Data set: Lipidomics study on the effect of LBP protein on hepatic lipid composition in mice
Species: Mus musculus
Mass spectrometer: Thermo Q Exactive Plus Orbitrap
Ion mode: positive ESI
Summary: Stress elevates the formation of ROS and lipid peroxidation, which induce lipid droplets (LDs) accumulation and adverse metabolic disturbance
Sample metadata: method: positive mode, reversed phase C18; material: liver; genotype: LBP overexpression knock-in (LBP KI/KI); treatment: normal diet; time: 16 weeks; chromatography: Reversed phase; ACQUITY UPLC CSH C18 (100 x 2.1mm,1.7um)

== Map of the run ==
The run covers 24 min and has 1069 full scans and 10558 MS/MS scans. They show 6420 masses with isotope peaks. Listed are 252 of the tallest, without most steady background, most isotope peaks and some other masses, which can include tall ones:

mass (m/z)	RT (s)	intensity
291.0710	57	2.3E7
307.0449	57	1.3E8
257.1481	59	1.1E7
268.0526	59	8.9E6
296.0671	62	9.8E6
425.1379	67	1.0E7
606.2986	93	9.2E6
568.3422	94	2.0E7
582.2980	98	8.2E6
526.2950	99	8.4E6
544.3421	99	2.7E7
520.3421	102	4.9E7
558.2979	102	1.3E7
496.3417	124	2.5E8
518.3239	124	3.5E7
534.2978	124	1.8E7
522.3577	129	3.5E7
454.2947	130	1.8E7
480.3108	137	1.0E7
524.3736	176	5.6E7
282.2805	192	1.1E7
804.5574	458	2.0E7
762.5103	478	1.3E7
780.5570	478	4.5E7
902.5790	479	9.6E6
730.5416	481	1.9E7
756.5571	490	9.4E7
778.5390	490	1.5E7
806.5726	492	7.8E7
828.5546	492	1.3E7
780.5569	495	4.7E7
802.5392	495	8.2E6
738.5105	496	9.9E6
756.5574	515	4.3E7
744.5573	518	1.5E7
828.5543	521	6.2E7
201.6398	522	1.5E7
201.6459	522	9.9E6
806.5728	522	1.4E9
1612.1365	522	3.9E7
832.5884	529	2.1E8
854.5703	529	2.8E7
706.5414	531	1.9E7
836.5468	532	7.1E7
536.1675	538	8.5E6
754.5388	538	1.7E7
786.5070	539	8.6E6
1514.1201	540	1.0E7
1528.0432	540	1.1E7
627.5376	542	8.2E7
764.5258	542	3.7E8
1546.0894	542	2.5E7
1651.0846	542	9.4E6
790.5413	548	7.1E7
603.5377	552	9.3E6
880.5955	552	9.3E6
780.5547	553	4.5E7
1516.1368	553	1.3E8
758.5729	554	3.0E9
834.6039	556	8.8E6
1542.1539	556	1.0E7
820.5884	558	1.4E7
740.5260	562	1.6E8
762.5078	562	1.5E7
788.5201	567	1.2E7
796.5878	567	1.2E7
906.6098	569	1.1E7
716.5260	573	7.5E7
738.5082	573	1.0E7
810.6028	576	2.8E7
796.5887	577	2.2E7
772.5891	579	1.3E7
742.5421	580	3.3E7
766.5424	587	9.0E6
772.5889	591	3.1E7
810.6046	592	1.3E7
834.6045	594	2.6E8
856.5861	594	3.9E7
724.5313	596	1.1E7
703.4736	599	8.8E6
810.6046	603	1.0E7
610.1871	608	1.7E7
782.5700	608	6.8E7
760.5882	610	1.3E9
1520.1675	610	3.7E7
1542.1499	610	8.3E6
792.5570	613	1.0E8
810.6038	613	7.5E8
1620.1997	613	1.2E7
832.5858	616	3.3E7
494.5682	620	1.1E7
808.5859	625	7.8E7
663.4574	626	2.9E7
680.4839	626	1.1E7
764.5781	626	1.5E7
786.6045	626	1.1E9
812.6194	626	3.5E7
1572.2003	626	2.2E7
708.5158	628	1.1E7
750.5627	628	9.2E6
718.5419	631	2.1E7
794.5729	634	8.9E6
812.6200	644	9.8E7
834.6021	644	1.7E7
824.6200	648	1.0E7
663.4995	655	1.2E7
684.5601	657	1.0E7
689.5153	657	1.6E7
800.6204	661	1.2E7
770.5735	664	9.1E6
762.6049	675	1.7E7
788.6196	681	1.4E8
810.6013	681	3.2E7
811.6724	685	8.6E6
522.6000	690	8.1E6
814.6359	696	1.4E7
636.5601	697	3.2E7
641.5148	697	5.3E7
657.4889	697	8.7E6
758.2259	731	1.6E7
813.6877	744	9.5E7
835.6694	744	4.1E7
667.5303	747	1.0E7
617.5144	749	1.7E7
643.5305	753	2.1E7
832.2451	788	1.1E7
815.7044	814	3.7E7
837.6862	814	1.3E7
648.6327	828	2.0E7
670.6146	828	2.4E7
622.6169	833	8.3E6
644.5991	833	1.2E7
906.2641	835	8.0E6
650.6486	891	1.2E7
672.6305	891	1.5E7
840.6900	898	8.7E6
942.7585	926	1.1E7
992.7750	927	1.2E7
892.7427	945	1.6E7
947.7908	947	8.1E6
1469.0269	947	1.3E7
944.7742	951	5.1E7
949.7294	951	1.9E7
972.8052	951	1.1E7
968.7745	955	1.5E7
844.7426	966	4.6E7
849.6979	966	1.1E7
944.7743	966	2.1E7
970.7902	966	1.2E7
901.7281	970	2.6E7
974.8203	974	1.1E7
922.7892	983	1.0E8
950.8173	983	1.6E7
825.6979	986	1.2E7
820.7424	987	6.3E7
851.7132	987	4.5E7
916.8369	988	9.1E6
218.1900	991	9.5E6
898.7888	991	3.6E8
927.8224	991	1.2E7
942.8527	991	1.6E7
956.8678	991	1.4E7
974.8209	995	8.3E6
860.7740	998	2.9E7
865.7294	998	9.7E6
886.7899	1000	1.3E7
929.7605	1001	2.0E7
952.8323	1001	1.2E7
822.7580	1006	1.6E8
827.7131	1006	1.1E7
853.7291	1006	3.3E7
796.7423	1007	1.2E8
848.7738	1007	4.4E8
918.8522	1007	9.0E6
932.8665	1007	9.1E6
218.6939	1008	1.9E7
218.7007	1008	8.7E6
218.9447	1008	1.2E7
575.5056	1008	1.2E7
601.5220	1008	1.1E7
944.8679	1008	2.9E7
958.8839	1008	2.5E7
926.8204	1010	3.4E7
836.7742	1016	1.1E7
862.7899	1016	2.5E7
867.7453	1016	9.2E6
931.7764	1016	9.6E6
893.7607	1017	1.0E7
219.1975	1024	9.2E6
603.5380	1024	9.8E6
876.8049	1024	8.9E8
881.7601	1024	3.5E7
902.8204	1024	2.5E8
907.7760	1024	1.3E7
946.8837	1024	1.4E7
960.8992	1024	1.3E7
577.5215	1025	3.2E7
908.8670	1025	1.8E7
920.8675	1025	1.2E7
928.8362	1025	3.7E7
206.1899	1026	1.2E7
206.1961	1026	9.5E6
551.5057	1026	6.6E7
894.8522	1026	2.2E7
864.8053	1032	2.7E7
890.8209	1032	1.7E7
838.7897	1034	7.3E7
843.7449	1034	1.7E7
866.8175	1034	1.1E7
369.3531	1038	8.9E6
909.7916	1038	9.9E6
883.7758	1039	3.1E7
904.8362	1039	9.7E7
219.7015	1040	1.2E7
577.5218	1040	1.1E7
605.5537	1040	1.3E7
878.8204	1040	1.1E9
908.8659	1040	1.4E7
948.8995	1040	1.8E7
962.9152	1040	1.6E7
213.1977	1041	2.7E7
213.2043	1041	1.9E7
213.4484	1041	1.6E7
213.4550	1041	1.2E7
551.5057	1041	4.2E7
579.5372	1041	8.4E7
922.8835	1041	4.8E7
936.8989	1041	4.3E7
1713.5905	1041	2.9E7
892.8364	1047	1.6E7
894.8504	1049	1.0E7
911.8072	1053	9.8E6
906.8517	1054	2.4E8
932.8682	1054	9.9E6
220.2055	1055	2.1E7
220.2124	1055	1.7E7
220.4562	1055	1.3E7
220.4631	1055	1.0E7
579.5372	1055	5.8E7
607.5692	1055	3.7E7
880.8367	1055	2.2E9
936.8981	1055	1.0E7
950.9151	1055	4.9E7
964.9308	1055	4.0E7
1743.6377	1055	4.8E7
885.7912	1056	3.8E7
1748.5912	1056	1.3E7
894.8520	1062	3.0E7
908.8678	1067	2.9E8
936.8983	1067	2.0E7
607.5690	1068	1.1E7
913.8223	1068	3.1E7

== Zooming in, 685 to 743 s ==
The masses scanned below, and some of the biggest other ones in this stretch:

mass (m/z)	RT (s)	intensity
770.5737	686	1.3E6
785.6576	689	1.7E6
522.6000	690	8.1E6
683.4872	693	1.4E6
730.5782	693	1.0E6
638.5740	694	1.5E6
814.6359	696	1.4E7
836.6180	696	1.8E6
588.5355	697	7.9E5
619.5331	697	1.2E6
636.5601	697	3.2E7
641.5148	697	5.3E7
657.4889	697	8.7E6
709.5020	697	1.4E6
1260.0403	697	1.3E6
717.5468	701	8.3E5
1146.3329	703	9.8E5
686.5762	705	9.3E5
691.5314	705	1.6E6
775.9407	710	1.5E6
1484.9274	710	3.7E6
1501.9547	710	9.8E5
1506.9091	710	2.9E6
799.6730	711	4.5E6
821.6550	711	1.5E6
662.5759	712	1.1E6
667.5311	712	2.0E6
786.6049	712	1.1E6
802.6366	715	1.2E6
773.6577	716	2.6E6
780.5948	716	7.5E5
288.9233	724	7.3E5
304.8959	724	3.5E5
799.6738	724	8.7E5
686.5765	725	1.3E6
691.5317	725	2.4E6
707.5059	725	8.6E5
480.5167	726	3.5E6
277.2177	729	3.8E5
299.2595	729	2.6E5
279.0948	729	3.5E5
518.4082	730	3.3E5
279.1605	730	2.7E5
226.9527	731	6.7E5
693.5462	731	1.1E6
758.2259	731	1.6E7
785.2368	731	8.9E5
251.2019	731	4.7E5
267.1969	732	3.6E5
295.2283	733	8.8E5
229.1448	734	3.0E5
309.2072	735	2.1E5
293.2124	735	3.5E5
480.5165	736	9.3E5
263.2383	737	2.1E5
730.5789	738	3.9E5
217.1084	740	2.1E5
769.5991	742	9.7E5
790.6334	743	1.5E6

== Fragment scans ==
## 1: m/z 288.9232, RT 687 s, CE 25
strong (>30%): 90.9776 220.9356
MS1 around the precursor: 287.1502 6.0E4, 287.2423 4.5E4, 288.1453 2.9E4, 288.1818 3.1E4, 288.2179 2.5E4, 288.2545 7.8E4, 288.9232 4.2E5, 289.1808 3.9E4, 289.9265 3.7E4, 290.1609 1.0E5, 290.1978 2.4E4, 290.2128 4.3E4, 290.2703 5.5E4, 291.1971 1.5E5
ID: Reads as inorganic or metal-containing ion. This scan alone may not settle the call. (p = 0.78)

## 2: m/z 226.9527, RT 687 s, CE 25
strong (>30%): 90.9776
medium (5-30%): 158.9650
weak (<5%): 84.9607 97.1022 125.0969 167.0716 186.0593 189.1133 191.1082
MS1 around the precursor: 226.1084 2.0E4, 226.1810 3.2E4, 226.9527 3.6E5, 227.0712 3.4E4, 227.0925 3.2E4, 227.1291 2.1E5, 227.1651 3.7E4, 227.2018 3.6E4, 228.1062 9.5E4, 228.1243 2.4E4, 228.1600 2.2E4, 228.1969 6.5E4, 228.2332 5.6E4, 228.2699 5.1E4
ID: Reads as salt cluster ion. (p = 0.97)

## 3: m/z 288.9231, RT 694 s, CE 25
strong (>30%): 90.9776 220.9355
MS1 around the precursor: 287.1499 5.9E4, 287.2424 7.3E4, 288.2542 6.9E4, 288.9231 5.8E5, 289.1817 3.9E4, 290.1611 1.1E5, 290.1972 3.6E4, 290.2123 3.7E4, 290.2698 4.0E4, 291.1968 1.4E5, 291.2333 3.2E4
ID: Reads as inorganic or metal-containing ion. This scan alone may not settle the call. (p = 0.78)

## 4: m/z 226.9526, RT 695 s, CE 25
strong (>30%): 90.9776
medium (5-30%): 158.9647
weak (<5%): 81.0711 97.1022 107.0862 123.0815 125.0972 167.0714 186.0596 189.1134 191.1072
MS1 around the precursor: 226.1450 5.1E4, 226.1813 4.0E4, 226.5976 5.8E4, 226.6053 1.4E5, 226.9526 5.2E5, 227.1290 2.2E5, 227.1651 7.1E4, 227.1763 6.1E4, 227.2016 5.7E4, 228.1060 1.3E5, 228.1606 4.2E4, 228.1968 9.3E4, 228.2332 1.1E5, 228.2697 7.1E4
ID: Reads as salt cluster ion. (p = 0.97) The spectrum may be mixed.

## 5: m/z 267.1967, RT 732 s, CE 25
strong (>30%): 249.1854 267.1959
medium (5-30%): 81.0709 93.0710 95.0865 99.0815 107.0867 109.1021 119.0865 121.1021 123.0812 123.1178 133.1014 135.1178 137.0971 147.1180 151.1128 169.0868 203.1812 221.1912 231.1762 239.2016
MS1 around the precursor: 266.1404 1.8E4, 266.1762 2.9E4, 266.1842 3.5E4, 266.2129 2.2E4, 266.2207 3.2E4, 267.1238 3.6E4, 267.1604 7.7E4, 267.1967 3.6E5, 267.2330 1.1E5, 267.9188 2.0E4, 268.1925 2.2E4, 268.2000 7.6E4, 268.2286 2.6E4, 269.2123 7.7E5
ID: Precursor loses CO to 239.2016, 2 H2O to 231.1762, CH2O2 to 221.1912, CH2O2 + H2O to 203.1812. Fragments with one fitting formula: 151.1128 C10H15O+, 147.1180 C11H15+, 137.0971 C9H13O+, 135.1178 C10H15+, 123.1178 C9H15+, 123.0812 C8H11O+, 121.1021 C9H13+, 119.0865 C9H11+, 109.1021 C8H13+, 107.0867 C8H11+, 99.0815 C6H11O+, 95.0865 C7H11+, 93.0710 C7H9+, 81.0709 C6H9+. No formula scored well. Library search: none.

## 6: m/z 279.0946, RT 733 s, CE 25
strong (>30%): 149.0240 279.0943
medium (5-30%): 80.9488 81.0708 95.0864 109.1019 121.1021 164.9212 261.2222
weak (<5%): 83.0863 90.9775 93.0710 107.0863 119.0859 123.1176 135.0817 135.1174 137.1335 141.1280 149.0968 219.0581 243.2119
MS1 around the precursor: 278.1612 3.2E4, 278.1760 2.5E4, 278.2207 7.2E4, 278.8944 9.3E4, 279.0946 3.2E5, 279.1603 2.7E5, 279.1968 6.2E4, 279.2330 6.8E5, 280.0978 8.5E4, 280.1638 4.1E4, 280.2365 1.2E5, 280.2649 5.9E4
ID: Tentative composition C18H16OP+. This scan alone may not settle the call. The spectrum may be mixed.

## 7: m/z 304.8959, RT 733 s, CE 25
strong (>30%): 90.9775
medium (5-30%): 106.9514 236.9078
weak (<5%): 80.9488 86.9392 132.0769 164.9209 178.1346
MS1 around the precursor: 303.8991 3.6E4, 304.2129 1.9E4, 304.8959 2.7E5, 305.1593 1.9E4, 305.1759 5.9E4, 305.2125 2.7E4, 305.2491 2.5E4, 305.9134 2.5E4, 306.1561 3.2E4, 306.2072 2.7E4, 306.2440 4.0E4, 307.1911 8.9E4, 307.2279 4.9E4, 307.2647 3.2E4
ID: Reads as inorganic or metal-containing ion. This scan alone may not settle the call. (p = 0.78)

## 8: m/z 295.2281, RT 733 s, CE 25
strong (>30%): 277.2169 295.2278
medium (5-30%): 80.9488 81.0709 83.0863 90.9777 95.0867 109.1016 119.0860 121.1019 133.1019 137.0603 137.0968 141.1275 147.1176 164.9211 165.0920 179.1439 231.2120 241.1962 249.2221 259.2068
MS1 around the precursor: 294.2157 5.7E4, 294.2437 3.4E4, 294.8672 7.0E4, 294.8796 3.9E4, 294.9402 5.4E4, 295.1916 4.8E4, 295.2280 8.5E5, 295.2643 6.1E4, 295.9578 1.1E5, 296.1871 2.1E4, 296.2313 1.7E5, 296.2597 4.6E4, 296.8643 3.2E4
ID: The ion is C18H31O3+.

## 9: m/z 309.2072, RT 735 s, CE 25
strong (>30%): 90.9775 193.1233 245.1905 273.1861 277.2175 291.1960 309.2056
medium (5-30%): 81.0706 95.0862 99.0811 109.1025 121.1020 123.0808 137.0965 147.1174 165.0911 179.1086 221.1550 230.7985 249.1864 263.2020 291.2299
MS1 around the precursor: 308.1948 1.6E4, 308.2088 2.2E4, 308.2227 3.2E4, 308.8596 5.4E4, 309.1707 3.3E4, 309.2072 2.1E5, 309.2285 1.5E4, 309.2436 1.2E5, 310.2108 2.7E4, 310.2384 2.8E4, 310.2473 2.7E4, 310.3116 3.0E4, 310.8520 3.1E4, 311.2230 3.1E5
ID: The ion is C18H29O4+. The spectrum may be mixed.

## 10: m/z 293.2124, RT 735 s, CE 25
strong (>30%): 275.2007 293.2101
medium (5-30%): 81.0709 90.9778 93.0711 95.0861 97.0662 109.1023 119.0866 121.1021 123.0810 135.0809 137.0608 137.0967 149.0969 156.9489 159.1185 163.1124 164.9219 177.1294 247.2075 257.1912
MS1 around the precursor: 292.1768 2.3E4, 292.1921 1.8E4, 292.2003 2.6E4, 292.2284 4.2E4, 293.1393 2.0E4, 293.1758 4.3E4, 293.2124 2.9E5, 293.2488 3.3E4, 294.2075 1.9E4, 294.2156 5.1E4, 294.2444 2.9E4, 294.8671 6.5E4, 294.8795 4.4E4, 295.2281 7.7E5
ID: Precursor loses 2 H2O to 257.1912, CH2O2 to 247.2075. Fragments with one fitting formula: 159.1185 C12H15+, 121.1021 C9H13+, 119.0866 C9H11+, 109.1023 C8H13+, 95.0861 C7H11+, 93.0711 C7H9+, 81.0709 C6H9+. No formula scored well. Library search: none.

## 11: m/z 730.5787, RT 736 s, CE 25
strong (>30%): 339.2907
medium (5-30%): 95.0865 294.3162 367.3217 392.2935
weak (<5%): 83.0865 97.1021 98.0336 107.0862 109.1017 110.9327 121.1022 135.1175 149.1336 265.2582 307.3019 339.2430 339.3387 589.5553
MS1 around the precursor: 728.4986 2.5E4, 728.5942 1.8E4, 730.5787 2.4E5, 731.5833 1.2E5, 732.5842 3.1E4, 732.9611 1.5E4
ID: The ion is C41H81NO7P+.

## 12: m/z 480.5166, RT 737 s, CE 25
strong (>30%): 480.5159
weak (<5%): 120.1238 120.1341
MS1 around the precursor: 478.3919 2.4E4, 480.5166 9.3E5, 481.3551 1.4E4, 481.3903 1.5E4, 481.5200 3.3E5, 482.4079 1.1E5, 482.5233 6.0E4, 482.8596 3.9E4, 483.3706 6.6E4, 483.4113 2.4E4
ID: The ion is C32H66NO+. This scan alone may not settle the call.

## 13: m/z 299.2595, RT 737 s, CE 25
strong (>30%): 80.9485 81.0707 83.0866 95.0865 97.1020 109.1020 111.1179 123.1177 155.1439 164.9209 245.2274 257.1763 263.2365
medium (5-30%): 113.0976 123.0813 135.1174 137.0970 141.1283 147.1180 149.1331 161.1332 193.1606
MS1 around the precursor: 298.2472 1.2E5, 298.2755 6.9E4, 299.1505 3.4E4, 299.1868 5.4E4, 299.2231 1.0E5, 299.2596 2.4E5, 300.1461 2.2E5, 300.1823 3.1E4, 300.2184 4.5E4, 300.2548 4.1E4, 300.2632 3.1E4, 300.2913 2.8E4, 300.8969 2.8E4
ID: C18H35O3+; most likely C18H34O3 as [M+H]+. No structure assigned. (p = 0.75).
Assigned peaks: 161.1332 = C12H17+; 155.1439 = C10H19O+; 149.1331 = C11H17+; 147.1180 = C11H15+; 141.1283 = C9H17O+; 137.0970 = C9H13O+; 135.1174 = C10H15+; 123.1177 = C9H15+; 123.0813 = C8H11O+; 113.0976 = C7H13O+; 111.1179 = C8H15+; 109.1020 = C8H13+; 97.1020 = C7H13+; 95.0865 = C7H11+; 83.0866 = C6H11+; 81.0707 = C6H9+
Ranked candidates for C18H34O3 [M+H]+: FA 18:1+1O, CCCCCCCCC1OC1CCCCCCCC(=O)O: 11%; 10-Oxooctadecanoic acid, CCCCCCCCC(=O)CCCCCCCCC(=O)O: 5%; 12-Oxooctadecanoic acid, CCCCCCC(=O)CCCCCCCCCCC(=O)O: 4%; none of these: 80%

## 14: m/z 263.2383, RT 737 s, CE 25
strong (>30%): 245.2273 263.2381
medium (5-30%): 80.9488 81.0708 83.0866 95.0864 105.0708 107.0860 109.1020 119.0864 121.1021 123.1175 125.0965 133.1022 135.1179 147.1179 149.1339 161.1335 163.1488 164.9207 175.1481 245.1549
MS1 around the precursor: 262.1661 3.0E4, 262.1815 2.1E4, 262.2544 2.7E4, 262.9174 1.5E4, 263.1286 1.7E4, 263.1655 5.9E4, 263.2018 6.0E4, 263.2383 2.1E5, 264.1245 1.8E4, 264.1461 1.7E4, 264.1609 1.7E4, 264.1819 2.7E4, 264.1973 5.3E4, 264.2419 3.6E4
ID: The ion is C18H31O+. (p = 1.00). Likely class: Fatty Acyls.
Assigned peaks: 263.2381 = C18H31O+ (precursor); 163.1488 = C12H19+; 161.1335 = C12H17+; 149.1339 = C11H17+; 147.1179 = C11H15+; 135.1179 = C10H15+; 133.1022 = C10H13+; 125.0965 = C8H13O+; 123.1175 = C9H15+; 121.1021 = C9H13+; 119.0864 = C9H11+; 109.1020 = C8H13+; 107.0860 = C8H11+; 105.0708 = C8H9+; 95.0864 = C7H11+; 83.0866 = C6H11+; 81.0708 = C6H9+

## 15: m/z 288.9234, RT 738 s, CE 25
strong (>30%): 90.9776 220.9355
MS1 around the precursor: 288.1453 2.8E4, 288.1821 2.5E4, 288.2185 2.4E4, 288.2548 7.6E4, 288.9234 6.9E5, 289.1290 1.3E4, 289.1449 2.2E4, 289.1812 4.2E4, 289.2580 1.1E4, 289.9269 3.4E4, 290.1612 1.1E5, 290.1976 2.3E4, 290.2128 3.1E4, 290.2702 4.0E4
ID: Reads as inorganic or metal-containing ion. (p = 0.80)

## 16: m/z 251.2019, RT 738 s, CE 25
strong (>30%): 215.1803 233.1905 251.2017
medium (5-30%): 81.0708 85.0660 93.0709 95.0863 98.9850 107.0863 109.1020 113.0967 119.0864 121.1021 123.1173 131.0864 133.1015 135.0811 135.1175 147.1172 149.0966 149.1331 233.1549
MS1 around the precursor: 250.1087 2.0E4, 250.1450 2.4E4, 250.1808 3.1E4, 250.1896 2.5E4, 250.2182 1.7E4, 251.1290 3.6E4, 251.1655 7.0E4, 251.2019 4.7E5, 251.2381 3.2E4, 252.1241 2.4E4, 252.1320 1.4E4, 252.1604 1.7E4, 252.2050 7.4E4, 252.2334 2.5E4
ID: The ion is C16H27O2+. (p = 1.00).
Assigned peaks: 251.2017 = C16H27O2+ (precursor); 149.1331 = C11H17+; 149.0966 = C10H13O+; 147.1172 = C11H15+; 135.1175 = C10H15+; 135.0811 = C9H11O+; 133.1015 = C10H13+; 131.0864 = C10H11+; 123.1173 = C9H15+; 121.1021 = C9H13+; 119.0864 = C9H11+; 113.0967 = C7H13O+; 109.1020 = C8H13+; 107.0863 = C8H11+; 95.0863 = C7H11+; 93.0709 = C7H9+; 85.0660 = C5H9O+; 81.0708 = C6H9+

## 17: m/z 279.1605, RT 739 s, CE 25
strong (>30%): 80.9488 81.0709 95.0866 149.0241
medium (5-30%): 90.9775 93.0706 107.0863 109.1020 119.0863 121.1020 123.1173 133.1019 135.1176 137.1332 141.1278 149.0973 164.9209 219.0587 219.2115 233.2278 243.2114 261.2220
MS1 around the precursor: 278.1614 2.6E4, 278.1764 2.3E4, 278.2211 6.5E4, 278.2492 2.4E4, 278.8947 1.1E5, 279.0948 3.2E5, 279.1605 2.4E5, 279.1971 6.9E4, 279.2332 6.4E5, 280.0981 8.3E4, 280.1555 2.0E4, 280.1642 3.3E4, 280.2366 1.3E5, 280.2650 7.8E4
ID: The ion is C16H23O4+. (p = 0.99).
Assigned peaks: 149.0973 = C10H13O+; 149.0241 = C8H5O3+; 141.1278 = C9H17O+; 137.1332 = C10H17+; 135.1176 = C10H15+; 133.1019 = C10H13+; 123.1173 = C9H15+; 121.1020 = C9H13+; 119.0863 = C9H11+; 109.1020 = C8H13+; 107.0863 = C8H11+; 95.0866 = C7H11+; 93.0706 = C7H9+; 81.0709 = C6H9+

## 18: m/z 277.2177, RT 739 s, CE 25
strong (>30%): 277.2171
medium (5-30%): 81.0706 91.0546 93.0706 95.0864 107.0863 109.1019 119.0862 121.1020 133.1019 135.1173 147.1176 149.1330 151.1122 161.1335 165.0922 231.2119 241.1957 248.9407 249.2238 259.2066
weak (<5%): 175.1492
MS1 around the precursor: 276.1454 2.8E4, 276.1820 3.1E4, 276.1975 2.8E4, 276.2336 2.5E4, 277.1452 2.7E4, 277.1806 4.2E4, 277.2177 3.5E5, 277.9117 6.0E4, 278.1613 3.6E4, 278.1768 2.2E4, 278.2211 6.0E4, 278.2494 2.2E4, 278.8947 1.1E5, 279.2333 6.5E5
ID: The ion is C18H29O2+. (p = 1.00).
Assigned peaks: 277.2171 = C18H29O2+ (precursor); 249.2238 = C17H29O+; 231.2119 = C17H27+; 175.1492 = C13H19+; 165.0922 = C10H13O2+; 161.1335 = C12H17+; 151.1122 = C10H15O+; 149.1330 = C11H17+; 147.1176 = C11H15+; 135.1173 = C10H15+; 133.1019 = C10H13+; 121.1020 = C9H13+; 119.0862 = C9H11+; 109.1019 = C8H13+; 107.0863 = C8H11+; 95.0864 = C7H11+; 93.0706 = C7H9+; 91.0546 = C7H7+; 81.0706 = C6H9+

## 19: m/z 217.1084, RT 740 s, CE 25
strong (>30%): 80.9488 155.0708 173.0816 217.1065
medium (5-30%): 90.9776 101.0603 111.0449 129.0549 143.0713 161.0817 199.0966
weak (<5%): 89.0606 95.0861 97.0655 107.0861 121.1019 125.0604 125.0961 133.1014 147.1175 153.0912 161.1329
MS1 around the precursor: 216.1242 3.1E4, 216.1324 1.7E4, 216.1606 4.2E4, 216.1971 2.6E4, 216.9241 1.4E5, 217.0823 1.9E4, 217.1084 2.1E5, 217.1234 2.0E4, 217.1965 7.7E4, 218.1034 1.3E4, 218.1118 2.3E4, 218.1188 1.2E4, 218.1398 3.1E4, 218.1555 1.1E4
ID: Fragments with one fitting formula: 143.0713 C7H11O3+, 125.0604 C7H9O2+, 111.0449 C6H7O2+, 101.0603 C5H9O2+, 97.0655 C6H9O+, 95.0861 C7H11+, 89.0606 C4H9O2+. No formula scored well. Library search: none. The spectrum may be mixed.

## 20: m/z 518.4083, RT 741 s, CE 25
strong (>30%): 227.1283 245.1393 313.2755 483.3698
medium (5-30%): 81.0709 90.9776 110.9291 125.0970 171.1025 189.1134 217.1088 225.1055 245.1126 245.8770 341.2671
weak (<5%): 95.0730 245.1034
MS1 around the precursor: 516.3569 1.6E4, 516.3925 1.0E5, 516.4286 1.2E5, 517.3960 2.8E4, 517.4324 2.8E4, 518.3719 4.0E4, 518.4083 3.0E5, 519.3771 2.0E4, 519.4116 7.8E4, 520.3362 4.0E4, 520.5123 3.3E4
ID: The ion is C28H56NO7+.

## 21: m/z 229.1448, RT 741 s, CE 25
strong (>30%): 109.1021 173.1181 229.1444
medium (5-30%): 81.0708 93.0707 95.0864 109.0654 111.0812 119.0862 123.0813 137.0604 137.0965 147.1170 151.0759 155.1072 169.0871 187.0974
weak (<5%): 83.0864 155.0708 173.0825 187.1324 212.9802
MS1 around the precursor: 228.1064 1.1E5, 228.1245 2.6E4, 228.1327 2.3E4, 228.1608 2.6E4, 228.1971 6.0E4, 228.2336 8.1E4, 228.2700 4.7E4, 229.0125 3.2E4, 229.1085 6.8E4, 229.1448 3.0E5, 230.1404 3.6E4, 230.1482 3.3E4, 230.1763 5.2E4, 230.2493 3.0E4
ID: C12H21O4+; most likely C12H20O4 as [M+H]+. No structure assigned. (p = 0.76).
Assigned peaks: 229.1444 = C12H21O4+ (precursor); 187.0974 = C9H15O4+; 173.1181 = C9H17O3+; 173.0825 = C8H13O4+; 169.0871 = C9H13O3+; 155.1072 = C9H15O2+; 155.0708 = C8H11O3+; 151.0759 = C9H11O2+; 137.0965 = C9H13O+; 123.0813 = C8H11O+; 119.0862 = C9H11+; 111.0812 = C7H11O+; 109.1021 = C8H13+; 109.0654 = C7H9O+; 95.0864 = C7H11+; 93.0707 = C7H9+; 83.0864 = C6H11+; 81.0708 = C6H9+

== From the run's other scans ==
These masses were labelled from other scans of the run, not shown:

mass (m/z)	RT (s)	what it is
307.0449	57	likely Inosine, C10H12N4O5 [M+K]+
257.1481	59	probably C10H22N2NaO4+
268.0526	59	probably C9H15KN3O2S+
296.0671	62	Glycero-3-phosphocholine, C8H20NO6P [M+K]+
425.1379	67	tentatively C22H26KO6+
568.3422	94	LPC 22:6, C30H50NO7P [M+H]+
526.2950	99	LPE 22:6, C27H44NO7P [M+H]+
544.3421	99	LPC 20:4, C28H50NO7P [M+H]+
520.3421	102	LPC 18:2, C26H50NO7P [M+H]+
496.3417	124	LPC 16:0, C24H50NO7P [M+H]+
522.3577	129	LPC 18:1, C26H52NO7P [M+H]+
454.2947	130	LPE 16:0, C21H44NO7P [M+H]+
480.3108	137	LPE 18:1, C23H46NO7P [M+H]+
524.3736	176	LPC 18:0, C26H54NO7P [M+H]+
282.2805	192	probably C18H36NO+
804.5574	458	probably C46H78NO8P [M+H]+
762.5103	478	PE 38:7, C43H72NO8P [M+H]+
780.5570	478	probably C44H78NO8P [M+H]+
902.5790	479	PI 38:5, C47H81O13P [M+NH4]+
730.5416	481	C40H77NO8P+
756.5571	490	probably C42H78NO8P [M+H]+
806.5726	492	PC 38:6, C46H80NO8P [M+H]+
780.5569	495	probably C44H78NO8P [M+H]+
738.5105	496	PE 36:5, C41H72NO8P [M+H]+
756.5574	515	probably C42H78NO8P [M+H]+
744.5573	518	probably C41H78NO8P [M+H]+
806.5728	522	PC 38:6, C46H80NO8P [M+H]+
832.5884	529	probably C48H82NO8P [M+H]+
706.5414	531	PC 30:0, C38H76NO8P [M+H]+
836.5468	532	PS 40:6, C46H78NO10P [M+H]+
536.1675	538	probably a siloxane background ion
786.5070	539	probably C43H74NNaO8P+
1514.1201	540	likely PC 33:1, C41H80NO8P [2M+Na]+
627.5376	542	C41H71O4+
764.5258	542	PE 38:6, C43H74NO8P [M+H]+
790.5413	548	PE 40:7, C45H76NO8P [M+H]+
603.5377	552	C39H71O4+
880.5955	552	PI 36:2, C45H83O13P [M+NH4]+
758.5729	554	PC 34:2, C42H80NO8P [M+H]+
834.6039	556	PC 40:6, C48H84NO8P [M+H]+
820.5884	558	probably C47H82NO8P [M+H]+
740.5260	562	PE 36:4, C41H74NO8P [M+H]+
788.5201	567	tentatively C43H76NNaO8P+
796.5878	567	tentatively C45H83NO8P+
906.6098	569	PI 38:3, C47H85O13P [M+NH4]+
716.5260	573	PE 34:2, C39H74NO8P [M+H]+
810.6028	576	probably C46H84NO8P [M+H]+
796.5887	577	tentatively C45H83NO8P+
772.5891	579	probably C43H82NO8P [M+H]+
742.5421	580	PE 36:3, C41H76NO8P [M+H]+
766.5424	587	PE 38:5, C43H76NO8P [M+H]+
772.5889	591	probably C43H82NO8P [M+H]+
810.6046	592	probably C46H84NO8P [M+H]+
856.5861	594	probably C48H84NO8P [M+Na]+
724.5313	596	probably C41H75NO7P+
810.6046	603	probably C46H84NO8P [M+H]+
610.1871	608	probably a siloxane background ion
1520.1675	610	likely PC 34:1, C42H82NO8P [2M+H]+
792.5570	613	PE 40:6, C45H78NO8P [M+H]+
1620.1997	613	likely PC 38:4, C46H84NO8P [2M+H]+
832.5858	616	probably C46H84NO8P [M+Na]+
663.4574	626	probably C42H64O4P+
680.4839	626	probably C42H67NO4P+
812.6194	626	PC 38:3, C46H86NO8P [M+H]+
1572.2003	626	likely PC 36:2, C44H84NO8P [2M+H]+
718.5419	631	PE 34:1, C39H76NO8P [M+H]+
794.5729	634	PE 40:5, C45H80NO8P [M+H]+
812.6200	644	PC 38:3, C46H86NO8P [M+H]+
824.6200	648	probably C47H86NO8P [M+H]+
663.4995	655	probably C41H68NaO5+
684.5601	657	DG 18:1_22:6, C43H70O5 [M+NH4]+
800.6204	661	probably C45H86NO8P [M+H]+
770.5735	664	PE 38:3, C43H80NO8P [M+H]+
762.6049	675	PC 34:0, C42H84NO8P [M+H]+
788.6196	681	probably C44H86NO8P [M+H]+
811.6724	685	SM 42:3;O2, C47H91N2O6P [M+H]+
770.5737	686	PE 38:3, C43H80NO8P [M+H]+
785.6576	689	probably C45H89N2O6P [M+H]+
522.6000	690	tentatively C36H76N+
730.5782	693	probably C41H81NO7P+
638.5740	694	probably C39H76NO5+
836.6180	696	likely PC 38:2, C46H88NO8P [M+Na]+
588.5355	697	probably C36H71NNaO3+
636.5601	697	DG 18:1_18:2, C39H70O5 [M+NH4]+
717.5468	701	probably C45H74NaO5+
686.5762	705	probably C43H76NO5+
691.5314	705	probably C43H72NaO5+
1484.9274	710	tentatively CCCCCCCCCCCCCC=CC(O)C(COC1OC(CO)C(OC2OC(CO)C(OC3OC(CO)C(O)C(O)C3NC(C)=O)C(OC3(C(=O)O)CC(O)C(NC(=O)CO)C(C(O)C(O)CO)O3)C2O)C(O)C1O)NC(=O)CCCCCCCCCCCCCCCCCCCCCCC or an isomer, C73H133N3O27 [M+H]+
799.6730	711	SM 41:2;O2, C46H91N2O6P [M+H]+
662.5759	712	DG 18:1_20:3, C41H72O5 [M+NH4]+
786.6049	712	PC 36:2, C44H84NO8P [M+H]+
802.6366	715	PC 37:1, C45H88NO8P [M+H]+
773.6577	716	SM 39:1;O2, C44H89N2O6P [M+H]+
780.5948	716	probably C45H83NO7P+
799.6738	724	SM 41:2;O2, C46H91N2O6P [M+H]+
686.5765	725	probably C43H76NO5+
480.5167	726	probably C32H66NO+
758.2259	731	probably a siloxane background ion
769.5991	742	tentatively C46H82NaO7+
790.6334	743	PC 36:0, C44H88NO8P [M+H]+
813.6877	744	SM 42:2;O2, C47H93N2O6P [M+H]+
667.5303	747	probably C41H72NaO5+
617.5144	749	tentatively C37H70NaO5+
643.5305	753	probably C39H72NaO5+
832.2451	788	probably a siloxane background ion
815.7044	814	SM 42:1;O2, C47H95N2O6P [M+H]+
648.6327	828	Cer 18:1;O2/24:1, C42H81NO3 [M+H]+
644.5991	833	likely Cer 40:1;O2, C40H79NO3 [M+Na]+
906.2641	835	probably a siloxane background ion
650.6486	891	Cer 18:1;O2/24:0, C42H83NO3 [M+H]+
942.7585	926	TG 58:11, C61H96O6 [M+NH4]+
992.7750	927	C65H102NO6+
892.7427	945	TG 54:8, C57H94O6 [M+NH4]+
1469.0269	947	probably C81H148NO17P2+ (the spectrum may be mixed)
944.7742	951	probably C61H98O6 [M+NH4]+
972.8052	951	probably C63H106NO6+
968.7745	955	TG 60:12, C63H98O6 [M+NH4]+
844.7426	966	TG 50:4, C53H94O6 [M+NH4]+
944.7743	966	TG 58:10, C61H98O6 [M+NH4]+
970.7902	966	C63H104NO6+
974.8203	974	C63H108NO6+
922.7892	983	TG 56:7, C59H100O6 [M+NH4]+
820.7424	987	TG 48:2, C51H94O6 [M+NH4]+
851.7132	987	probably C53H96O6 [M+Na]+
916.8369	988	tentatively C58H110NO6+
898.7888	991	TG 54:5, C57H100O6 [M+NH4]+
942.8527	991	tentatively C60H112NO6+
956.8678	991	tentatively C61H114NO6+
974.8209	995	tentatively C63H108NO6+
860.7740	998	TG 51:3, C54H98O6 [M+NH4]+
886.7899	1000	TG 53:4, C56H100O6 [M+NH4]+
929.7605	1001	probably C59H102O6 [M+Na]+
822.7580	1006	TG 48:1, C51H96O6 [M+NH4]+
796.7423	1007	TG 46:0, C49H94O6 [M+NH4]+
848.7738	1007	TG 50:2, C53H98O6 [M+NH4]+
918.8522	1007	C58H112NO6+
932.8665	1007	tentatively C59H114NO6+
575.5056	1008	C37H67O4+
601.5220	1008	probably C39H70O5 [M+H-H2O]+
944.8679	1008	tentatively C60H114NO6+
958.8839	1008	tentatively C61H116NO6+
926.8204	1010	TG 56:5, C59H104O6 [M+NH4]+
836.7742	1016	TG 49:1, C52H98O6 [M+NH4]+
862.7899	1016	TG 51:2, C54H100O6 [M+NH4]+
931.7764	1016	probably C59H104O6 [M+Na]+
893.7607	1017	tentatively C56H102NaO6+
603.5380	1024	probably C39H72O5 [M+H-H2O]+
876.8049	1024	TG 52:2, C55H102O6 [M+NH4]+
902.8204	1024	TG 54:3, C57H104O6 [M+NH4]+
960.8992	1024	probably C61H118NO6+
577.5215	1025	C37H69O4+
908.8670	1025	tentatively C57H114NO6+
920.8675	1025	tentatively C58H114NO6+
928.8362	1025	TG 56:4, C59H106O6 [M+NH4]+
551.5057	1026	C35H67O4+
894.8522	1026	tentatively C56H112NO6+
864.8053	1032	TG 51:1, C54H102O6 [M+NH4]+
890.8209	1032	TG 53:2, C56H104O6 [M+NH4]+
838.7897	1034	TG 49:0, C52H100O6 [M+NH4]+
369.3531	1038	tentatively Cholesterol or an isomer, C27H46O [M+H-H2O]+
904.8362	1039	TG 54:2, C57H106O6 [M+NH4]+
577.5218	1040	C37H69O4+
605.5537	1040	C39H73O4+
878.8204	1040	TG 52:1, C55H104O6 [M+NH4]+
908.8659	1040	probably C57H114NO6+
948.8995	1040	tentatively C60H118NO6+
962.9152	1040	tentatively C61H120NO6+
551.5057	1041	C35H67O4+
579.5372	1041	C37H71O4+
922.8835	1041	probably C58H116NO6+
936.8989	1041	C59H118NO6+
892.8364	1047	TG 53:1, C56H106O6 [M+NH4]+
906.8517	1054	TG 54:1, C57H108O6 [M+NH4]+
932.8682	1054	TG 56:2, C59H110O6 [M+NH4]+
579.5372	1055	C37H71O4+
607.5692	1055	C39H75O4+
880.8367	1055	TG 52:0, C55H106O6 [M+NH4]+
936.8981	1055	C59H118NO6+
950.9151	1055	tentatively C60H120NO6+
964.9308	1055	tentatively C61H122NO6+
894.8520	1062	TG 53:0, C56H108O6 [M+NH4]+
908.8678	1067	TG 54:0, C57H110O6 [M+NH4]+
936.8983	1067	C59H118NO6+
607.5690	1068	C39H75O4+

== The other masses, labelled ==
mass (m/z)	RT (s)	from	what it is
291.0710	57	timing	probably [M+Na]+ of the molecule that gives 307.0449 (likely Inosine)
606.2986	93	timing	probably [M+K]+ of the molecule that gives 568.3422 (LPC 22:6)
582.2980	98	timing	probably [M+K]+ of the molecule that gives 544.3421 (LPC 20:4)
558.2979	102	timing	probably [M+K]+ of the molecule that gives 520.3421 (LPC 18:2)
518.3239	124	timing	probably [M+Na]+ of the molecule that gives 496.3417 (LPC 16:0)
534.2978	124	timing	probably [M+K]+ of the molecule that gives 496.3417 (LPC 16:0)
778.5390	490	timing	probably [M+Na]+ of the molecule that gives 756.5571 (C42H78NO8P)
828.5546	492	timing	probably [M+Na]+ of the molecule that gives 806.5726 (PC 38:6)
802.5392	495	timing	probably [M+Na]+ of the molecule that gives 780.5569 (C44H78NO8P)
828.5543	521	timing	probably [M+Na]+ of the molecule that gives 806.5728 (PC 38:6)
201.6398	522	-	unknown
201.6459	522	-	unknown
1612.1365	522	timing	probably [2M+H]+ of the molecule that gives 806.5728 (PC 38:6)
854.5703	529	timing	probably [M+Na]+ of the molecule that gives 832.5884 (C48H82NO8P)
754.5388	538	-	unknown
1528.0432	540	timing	probably [2M+H]+ of the molecule that gives 764.5258 (PE 38:6)
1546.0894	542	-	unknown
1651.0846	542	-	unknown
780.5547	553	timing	probably [M+Na]+ of the molecule that gives 758.5729 (PC 34:2)
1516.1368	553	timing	probably [2M+H]+ of the molecule that gives 758.5729 (PC 34:2)
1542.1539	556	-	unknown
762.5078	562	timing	probably [M+Na]+ of the molecule that gives 740.5260 (PE 36:4)
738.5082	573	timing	probably [M+Na]+ of the molecule that gives 716.5260 (PE 34:2)
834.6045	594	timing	probably [M+H]+ of the molecule that gives 856.5861 (C48H84NO8P)
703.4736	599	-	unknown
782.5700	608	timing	probably [M+Na]+ of the molecule that gives 1520.1675 (likely PC 34:1)
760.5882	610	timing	probably [M+H]+ of the molecule that gives 1520.1675 (likely PC 34:1)
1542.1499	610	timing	probably [2M+Na]+ of the molecule that gives 1520.1675 (likely PC 34:1)
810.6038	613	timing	probably [M+H]+ of the molecule that gives 1620.1997 (likely PC 38:4)
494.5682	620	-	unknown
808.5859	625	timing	probably [M+Na]+ of the molecule that gives 1572.2003 (likely PC 36:2)
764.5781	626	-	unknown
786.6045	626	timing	probably [M+H]+ of the molecule that gives 1572.2003 (likely PC 36:2)
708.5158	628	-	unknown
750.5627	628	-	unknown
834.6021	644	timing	probably [M+Na]+ of the molecule that gives 812.6200 (PC 38:3)
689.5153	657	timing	probably [M+Na]+ of the molecule that gives 684.5601 (DG 18:1_22:6)
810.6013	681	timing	probably [M+Na]+ of the molecule that gives 788.6196 (C44H86NO8P)
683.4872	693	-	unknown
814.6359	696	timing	probably [M+H]+ of the molecule that gives 836.6180 (likely PC 38:2)
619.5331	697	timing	probably [M+H]+ of the molecule that gives 636.5601 (DG 18:1_18:2)
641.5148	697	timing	probably [M+Na]+ of the molecule that gives 636.5601 (DG 18:1_18:2)
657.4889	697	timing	probably [M+K]+ of the molecule that gives 636.5601 (DG 18:1_18:2)
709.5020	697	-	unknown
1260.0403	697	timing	probably [2M+Na]+ of the molecule that gives 636.5601 (DG 18:1_18:2)
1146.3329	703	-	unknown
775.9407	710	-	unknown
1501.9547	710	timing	probably [M+NH4]+ of the molecule that gives 1484.9274 (C73H133N3O27)
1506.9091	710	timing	probably [M+Na]+ of the molecule that gives 1484.9274 (C73H133N3O27)
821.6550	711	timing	probably [M+Na]+ of the molecule that gives 799.6730 (SM 41:2;O2)
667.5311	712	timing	probably [M+Na]+ of the molecule that gives 662.5759 (DG 18:1_20:3)
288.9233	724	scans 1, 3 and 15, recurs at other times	probably an inorganic or metal-containing ion (perhaps background, or a peak's tail)
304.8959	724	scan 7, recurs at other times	probably an inorganic or metal-containing ion (perhaps background, or a peak's tail)
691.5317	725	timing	probably [M+Na]+ of the molecule that gives 686.5765 (C43H72O5)
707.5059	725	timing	probably [M+K]+ of the molecule that gives 686.5765 (C43H72O5)
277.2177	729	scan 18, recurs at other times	C18H29O2+ (perhaps background, or a peak's tail)
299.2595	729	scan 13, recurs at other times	probably C18H34O3 [M+H]+ (perhaps background, or a peak's tail)
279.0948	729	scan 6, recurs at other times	tentatively C18H16OP+ (the spectrum may be mixed) (perhaps background, or a peak's tail)
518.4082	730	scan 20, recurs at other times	probably C28H56NO7+ (perhaps background, or a peak's tail)
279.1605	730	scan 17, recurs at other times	C16H23O4+ (perhaps background, or a peak's tail)
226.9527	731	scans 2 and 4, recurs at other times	probably a salt cluster ion (perhaps background, or a peak's tail)
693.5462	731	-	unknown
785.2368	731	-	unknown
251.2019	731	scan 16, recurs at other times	C16H27O2+ (perhaps background, or a peak's tail)
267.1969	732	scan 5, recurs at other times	unknown (perhaps background, or a peak's tail)
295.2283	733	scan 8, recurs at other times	probably C18H31O3+ (perhaps background, or a peak's tail)
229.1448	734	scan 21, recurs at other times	probably C12H20O4 [M+H]+ (perhaps background, or a peak's tail)
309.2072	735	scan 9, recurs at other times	probably C18H29O4+ (the spectrum may be mixed) (perhaps background, or a peak's tail)
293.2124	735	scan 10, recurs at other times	unknown (perhaps background, or a peak's tail)
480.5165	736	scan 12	probably C32H66NO+
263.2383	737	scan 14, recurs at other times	C18H31O+ (perhaps background, or a peak's tail)
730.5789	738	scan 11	probably C41H81NO7P+
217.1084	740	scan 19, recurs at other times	unknown (perhaps background, or a peak's tail)
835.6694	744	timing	probably [M+Na]+ of the molecule that gives 813.6877 (SM 42:2;O2)
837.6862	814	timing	probably [M+Na]+ of the molecule that gives 815.7044 (SM 42:1;O2)
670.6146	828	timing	probably [M+Na]+ of the molecule that gives 648.6327 (Cer 18:1;O2/24:1)
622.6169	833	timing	probably [M+H]+ of the molecule that gives 644.5991 (likely Cer 40:1;O2)
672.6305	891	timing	probably [M+Na]+ of the molecule that gives 650.6486 (Cer 18:1;O2/24:0)
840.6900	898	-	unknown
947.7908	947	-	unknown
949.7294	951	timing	probably [M+Na]+ of the molecule that gives 944.7742 (C61H98O6)
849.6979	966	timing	probably [M+Na]+ of the molecule that gives 844.7426 (TG 50:4)
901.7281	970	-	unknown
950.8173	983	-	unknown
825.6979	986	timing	probably [M+Na]+ of the molecule that gives 820.7424 (TG 48:2)
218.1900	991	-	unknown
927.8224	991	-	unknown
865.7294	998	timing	probably [M+Na]+ of the molecule that gives 860.7740 (TG 51:3)
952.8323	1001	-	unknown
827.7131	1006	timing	probably [M+Na]+ of the molecule that gives 822.7580 (TG 48:1)
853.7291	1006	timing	probably [M+Na]+ of the molecule that gives 848.7738 (TG 50:2)
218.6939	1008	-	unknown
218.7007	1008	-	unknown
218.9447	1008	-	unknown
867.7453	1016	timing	probably [M+Na]+ of the molecule that gives 862.7899 (TG 51:2)
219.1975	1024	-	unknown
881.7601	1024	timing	probably [M+Na]+ of the molecule that gives 876.8049 (TG 52:2)
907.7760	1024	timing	probably [M+Na]+ of the molecule that gives 902.8204 (TG 54:3)
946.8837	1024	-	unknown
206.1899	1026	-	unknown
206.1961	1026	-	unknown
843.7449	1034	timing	probably [M+Na]+ of the molecule that gives 838.7897 (TG 49:0)
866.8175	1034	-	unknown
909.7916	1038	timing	probably [M+Na]+ of the molecule that gives 904.8362 (TG 54:2)
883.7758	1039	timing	probably [M+Na]+ of the molecule that gives 878.8204 (TG 52:1)
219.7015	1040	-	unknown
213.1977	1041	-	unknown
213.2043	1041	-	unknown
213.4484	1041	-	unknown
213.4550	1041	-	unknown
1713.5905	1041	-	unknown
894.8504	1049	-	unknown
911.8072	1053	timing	probably [M+Na]+ of the molecule that gives 906.8517 (TG 54:1)
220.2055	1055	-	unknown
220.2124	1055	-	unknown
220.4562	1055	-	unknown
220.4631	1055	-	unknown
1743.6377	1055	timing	probably [2M+NH4]+ of the molecule that gives 880.8367 (TG 52:0)
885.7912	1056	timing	probably [M+Na]+ of the molecule that gives 880.8367 (TG 52:0)
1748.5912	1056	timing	probably [2M+Na]+ of the molecule that gives 880.8367 (TG 52:0)
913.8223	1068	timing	probably [M+Na]+ of the molecule that gives 908.8678 (TG 54:0)

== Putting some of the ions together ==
- At 57 s, 2 masses probably come from one molecule, likely Inosine (C10H12N4O5): 307.0449 [M+K]+ and 291.0710 [M+Na]+.
- At 94 s, 2 masses probably come from one molecule, LPC 22:6 (C30H50NO7P): 568.3422 [M+H]+ and 606.2986 [M+K]+.
- At 99 s, 2 masses probably come from one molecule, LPC 20:4 (C28H50NO7P): 544.3421 [M+H]+ and 582.2980 [M+K]+.
- At 102 s, 2 masses probably come from one molecule, LPC 18:2 (C26H50NO7P): 520.3421 [M+H]+ and 558.2979 [M+K]+.
- At 124 s, 3 masses probably come from one molecule, LPC 16:0 (C24H50NO7P): 496.3417 [M+H]+, 518.3239 [M+Na]+ and 534.2978 [M+K]+.
- At 490 s, 2 masses probably come from one molecule, C42H78NO8P: 756.5571 [M+H]+ and 778.5390 [M+Na]+.
- At 492 s, 2 masses probably come from one molecule, PC 38:6 (C46H80NO8P): 806.5726 [M+H]+ and 828.5546 [M+Na]+.
- At 495 s, 2 masses probably come from one molecule, C44H78NO8P: 780.5569 [M+H]+ and 802.5392 [M+Na]+.
- At 522 s, 3 masses probably come from one molecule, PC 38:6 (C46H80NO8P): 806.5728 [M+H]+, 828.5543 [M+Na]+ and 1612.1365 [2M+H]+.
- At 529 s, 2 masses probably come from one molecule, C48H82NO8P: 832.5884 [M+H]+ and 854.5703 [M+Na]+.
- At 542 s, 2 masses probably come from one molecule, PE 38:6 (C43H74NO8P): 764.5258 [M+H]+ and 1528.0432 [2M+H]+.
- At 554 s, 3 masses probably come from one molecule, PC 34:2 (C42H80NO8P): 758.5729 [M+H]+, 780.5547 [M+Na]+ and 1516.1368 [2M+H]+.
- At 562 s, 2 masses probably come from one molecule, PE 36:4 (C41H74NO8P): 740.5260 [M+H]+ and 762.5078 [M+Na]+.
- At 573 s, 2 masses probably come from one molecule, PE 34:2 (C39H74NO8P): 716.5260 [M+H]+ and 738.5082 [M+Na]+.
- At 594 s, 2 masses probably come from one molecule, C48H84NO8P: 856.5861 [M+Na]+ and 834.6045 [M+H]+.
- At 610 s, 4 masses probably come from one molecule, likely PC 34:1 (C42H82NO8P): 1520.1675 [2M+H]+, 760.5882 [M+H]+, 782.5700 [M+Na]+ and 1542.1499 [2M+Na]+.
- At 613 s, 2 masses probably come from one molecule, likely PC 38:4 (C46H84NO8P): 1620.1997 [2M+H]+ and 810.6038 [M+H]+.
- At 626 s, 3 masses probably come from one molecule, likely PC 36:2 (C44H84NO8P): 1572.2003 [2M+H]+, 786.6045 [M+H]+ and 808.5859 [M+Na]+.
- At 644 s, 2 masses probably come from one molecule, PC 38:3 (C46H86NO8P): 812.6200 [M+H]+ and 834.6021 [M+Na]+.
- At 657 s, 2 masses probably come from one molecule, DG 18:1_22:6 (C43H70O5): 684.5601 [M+NH4]+ and 689.5153 [M+Na]+.
- At 681 s, 2 masses probably come from one molecule, C44H86NO8P: 788.6196 [M+H]+ and 810.6013 [M+Na]+.
- At 696 s, 2 masses probably come from one molecule, likely PC 38:2 (C46H88NO8P): 836.6180 [M+Na]+ and 814.6359 [M+H]+.
- At 697 s, 5 masses probably come from one molecule, DG 18:1_18:2 (C39H70O5): 636.5601 [M+NH4]+, 619.5331 [M+H]+, 641.5148 [M+Na]+, 657.4889 [M+K]+ and 1260.0403 [2M+Na]+.
- At 710 s, 3 masses probably come from one molecule, tentatively CCCCCCCCCCCCCC=CC(O)C(COC1OC(CO)C(OC2OC(CO)C(OC3OC(CO)C(O)C(O)C3NC(C)=O)C(OC3(C(=O)O)CC(O)C(NC(=O)CO)C(C(O)C(O)CO)O3)C2O)C(O)C1O)NC(=O)CCCCCCCCCCCCCCCCCCCCCCC or an isomer (C73H133N3O27): 1484.9274 [M+H]+, 1506.9091 [M+Na]+ and 1501.9547 [M+NH4]+.
- At 711 s, 2 masses probably come from one molecule, SM 41:2;O2 (C46H91N2O6P): 799.6730 [M+H]+ and 821.6550 [M+Na]+.
- At 712 s, 2 masses probably come from one molecule, DG 18:1_20:3 (C41H72O5): 662.5759 [M+NH4]+ and 667.5311 [M+Na]+.
- At 725 s, 3 masses probably come from one molecule, C43H72O5: 686.5765 [M+NH4]+, 691.5317 [M+Na]+ and 707.5059 [M+K]+.
- At 744 s, 2 masses probably come from one molecule, SM 42:2;O2 (C47H93N2O6P): 813.6877 [M+H]+ and 835.6694 [M+Na]+.
- At 814 s, 2 masses probably come from one molecule, SM 42:1;O2 (C47H95N2O6P): 815.7044 [M+H]+ and 837.6862 [M+Na]+.
- At 828 s, 2 masses probably come from one molecule, Cer 18:1;O2/24:1 (C42H81NO3): 648.6327 [M+H]+ and 670.6146 [M+Na]+.
- At 833 s, 2 masses probably come from one molecule, likely Cer 40:1;O2 (C40H79NO3): 644.5991 [M+Na]+ and 622.6169 [M+H]+.
- At 891 s, 2 masses probably come from one molecule, Cer 18:1;O2/24:0 (C42H83NO3): 650.6486 [M+H]+ and 672.6305 [M+Na]+.
- At 951 s, 2 masses probably come from one molecule, C61H98O6: 944.7742 [M+NH4]+ and 949.7294 [M+Na]+.
- At 966 s, 2 masses probably come from one molecule, TG 50:4 (C53H94O6): 844.7426 [M+NH4]+ and 849.6979 [M+Na]+.
- At 987 s, 2 masses probably come from one molecule, TG 48:2 (C51H94O6): 820.7424 [M+NH4]+ and 825.6979 [M+Na]+.
- At 998 s, 2 masses probably come from one molecule, TG 51:3 (C54H98O6): 860.7740 [M+NH4]+ and 865.7294 [M+Na]+.
- At 1006 s, 2 masses probably come from one molecule, TG 48:1 (C51H96O6): 822.7580 [M+NH4]+ and 827.7131 [M+Na]+.
- At 1007 s, 2 masses probably come from one molecule, TG 50:2 (C53H98O6): 848.7738 [M+NH4]+ and 853.7291 [M+Na]+.
- At 1016 s, 2 masses probably come from one molecule, TG 51:2 (C54H100O6): 862.7899 [M+NH4]+ and 867.7453 [M+Na]+.
- At 1024 s, 2 masses probably come from one molecule, TG 52:2 (C55H102O6): 876.8049 [M+NH4]+ and 881.7601 [M+Na]+.
- At 1024 s, 2 masses probably come from one molecule, TG 54:3 (C57H104O6): 902.8204 [M+NH4]+ and 907.7760 [M+Na]+.
- At 1034 s, 2 masses probably come from one molecule, TG 49:0 (C52H100O6): 838.7897 [M+NH4]+ and 843.7449 [M+Na]+.
- At 1039 s, 2 masses probably come from one molecule, TG 54:2 (C57H106O6): 904.8362 [M+NH4]+ and 909.7916 [M+Na]+.
- At 1040 s, 2 masses probably come from one molecule, TG 52:1 (C55H104O6): 878.8204 [M+NH4]+ and 883.7758 [M+Na]+.
- At 1054 s, 2 masses probably come from one molecule, TG 54:1 (C57H108O6): 906.8517 [M+NH4]+ and 911.8072 [M+Na]+.
- At 1055 s, 4 masses probably come from one molecule, TG 52:0 (C55H106O6): 880.8367 [M+NH4]+, 885.7912 [M+Na]+, 1748.5912 [2M+Na]+ and 1743.6377 [2M+NH4]+.
- At 1067 s, 2 masses probably come from one molecule, TG 54:0 (C57H110O6): 908.8678 [M+NH4]+ and 913.8223 [M+Na]+.